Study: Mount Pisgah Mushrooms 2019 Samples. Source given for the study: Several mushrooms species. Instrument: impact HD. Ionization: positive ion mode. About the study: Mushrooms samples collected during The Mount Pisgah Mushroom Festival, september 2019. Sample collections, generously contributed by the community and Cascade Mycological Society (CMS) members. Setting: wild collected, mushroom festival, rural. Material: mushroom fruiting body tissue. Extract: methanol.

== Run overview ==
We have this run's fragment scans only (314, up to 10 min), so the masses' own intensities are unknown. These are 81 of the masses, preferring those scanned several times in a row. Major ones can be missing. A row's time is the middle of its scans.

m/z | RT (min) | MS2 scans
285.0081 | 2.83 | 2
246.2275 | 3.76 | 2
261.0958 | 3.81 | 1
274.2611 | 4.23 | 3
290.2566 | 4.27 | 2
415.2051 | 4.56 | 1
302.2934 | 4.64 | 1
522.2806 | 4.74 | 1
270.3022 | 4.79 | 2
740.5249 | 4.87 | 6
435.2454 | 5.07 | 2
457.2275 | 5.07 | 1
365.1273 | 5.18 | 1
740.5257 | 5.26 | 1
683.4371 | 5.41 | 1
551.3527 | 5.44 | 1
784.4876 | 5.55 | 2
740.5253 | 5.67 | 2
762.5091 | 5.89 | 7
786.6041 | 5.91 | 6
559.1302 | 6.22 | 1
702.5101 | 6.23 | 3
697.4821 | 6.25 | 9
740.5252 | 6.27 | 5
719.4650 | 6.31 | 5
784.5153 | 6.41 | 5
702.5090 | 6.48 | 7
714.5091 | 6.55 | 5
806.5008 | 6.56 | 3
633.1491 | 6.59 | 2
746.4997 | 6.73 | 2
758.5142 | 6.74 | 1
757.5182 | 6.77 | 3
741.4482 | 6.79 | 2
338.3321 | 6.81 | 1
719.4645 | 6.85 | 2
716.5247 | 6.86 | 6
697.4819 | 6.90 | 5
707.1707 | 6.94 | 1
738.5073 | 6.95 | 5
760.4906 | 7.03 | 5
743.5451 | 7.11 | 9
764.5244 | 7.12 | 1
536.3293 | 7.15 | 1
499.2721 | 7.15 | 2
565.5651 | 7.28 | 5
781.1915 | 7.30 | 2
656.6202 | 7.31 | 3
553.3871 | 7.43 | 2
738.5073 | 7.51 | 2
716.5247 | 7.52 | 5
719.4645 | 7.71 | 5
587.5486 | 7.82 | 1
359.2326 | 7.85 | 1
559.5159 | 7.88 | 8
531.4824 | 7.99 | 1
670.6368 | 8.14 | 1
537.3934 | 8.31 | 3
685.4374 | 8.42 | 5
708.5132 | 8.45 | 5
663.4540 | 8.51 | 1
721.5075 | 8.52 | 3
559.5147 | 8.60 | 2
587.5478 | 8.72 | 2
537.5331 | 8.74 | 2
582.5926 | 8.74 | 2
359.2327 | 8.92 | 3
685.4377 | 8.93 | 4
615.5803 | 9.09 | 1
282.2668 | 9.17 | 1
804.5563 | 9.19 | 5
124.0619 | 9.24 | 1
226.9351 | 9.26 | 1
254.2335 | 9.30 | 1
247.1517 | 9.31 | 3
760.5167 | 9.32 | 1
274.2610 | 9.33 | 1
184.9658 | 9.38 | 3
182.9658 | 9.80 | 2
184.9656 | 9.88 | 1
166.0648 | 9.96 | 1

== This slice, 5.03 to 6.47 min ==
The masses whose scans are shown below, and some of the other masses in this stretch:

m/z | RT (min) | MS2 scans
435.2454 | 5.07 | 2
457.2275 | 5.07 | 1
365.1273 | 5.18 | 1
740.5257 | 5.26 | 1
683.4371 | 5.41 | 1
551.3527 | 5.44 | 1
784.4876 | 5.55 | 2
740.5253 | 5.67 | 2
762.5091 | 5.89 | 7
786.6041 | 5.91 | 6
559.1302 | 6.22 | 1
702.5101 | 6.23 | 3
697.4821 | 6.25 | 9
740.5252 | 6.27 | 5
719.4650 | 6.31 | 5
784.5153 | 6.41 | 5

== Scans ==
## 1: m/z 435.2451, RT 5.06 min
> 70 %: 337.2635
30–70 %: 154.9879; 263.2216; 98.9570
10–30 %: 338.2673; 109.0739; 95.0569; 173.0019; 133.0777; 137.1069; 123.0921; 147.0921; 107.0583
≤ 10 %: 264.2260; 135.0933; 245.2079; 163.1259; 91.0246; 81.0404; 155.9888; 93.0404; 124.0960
By mass alone: 147.0921 C9H11N2+, 137.1069 C8H13N2+, 123.0921 C7H11N2+.

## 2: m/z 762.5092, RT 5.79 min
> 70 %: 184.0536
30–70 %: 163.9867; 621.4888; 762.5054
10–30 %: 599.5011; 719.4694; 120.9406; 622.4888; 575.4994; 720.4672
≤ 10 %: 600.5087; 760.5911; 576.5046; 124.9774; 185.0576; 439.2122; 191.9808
Ion formula probably C43H73NO8P+.

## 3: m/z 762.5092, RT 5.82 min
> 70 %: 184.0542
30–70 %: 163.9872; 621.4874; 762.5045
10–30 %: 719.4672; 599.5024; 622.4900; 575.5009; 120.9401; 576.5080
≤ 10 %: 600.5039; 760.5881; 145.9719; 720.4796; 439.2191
Ion formula probably C43H73NO8P+.
Peaks: m/z 575.5009 C37H67O4+; m/z 576.5080 C37H68O4+•; m/z 599.5024 C39H67O4+; m/z 621.4874 C41H65O4+; m/z 719.4672 C41H68O8P+ loss of C2H5N; m/z 762.5045 C43H73NO8P+ (precursor)

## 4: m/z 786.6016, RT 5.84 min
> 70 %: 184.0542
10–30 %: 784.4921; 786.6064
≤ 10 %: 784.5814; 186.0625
Ion formula probably C44H85NO8P+. Some main peaks are unassigned, so the spectrum may be mixed.

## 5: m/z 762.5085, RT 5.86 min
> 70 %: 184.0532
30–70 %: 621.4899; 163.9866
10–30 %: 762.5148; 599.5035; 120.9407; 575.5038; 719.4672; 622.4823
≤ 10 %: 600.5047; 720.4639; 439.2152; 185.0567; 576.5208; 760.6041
Ion formula probably C43H73NO8P+.
Peaks: m/z 575.5038 C37H67O4+; m/z 599.5035 C39H67O4+; m/z 621.4899 C41H65O4+; m/z 719.4672 C41H68O8P+ loss of C2H5N; m/z 762.5148 C43H73NO8P+ (precursor)

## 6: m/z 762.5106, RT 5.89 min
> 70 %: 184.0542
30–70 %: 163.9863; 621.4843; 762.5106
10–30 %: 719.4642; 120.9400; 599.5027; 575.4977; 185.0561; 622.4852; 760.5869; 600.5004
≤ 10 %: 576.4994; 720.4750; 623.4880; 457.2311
Ion formula probably C43H73NO8P+.

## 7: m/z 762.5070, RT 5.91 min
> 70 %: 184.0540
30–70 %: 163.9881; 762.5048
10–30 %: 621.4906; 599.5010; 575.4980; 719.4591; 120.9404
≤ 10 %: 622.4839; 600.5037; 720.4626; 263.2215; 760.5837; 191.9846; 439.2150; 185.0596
Ion formula probably C43H73NO8P+.

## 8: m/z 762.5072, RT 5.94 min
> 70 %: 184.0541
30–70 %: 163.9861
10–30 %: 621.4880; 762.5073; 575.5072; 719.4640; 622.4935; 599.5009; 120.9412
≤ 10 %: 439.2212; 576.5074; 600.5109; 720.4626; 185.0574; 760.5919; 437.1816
Ion formula probably C41H74NNaO8P+.
Peaks: m/z 439.2212 C21H37NaO6P+; m/z 575.5072 C40H65NO+•; m/z 719.4640 C39H69NaO8P+ loss of C2H5N; m/z 762.5073 C41H74NNaO8P+ (precursor)

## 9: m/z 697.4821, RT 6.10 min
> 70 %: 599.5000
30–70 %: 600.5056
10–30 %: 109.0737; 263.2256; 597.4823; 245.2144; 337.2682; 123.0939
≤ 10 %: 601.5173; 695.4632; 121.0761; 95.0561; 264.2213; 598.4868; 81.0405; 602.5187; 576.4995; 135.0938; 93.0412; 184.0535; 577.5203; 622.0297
Ion formula C39H70O8P+; adduct and structure open.

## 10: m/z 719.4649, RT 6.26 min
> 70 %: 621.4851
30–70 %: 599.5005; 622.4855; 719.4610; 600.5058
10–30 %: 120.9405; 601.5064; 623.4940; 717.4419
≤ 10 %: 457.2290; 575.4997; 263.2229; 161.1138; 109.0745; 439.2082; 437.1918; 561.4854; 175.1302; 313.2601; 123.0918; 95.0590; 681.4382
A weak lead: PA 36:4, C39H69O8P, [M+Na]+.
Peaks: m/z 263.2229 C14H31O4+; m/z 599.5005 C37H68NaO4+; m/z 621.4851 C39H66NaO4+ loss of H3PO4; m/z 719.4610 C39H69NaO8P+ (precursor)

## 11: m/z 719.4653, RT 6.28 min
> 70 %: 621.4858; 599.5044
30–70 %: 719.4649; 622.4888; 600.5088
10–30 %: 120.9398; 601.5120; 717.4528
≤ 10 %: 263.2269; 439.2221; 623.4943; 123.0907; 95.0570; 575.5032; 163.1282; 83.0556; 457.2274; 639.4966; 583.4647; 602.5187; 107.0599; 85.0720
Ion formula probably C39H69NaO8P+.

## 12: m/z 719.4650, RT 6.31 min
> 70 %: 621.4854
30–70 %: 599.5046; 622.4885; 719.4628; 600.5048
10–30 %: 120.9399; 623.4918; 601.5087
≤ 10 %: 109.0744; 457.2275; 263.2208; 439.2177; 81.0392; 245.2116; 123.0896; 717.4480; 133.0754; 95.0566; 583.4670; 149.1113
A weak lead: PA 36:4, C39H69O8P, [M+Na]+.

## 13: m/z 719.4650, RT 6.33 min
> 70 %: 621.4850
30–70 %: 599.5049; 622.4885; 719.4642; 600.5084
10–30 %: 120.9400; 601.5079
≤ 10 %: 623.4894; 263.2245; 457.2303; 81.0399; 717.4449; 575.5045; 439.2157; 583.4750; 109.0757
A weak lead: PA 36:4, C39H69O8P, [M+Na]+.

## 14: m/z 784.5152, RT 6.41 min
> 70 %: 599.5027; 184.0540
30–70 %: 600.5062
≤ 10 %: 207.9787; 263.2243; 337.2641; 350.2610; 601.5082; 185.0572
A weak lead: PS 34:1, C40H76NO10P, [M+Na]+. Another ion of the same compound would help confirm this.

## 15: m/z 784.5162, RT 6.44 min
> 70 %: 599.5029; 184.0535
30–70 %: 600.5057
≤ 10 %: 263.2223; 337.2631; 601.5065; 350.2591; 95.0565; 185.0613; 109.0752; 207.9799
A weak lead: PS 34:1, C40H76NO10P, [M+Na]+. Another ion of the same compound would help confirm this.
Peaks: m/z 263.2223 C14H31O4+

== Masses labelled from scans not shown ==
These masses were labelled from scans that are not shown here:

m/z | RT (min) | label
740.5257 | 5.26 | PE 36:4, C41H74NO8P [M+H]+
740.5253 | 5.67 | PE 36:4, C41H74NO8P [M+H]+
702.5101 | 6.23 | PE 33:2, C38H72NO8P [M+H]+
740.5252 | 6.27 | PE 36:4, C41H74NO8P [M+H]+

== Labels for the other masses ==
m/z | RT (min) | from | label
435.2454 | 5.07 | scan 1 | no label
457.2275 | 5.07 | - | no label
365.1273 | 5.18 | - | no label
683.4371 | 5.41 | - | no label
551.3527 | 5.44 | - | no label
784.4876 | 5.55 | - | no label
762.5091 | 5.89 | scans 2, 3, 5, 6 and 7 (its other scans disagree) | tentatively C43H73NO8P+
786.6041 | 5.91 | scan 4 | tentatively C44H85NO8P+ (the spectrum may be mixed)
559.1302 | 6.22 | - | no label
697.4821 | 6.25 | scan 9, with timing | probably [M+H]+ of the molecule that gives 719.4650 (tentatively PA 36:4)
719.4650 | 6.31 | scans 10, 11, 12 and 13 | tentatively PA 36:4, C39H69O8P [M+Na]+
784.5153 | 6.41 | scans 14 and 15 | tentatively PS 34:1, C40H76NO10P [M+Na]+

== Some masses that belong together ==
- At 6.31 min, 2 masses probably come from one molecule, tentatively PA 36:4 (C39H69O8P): 719.4650 [M+Na]+ and 697.4821 [M+H]+.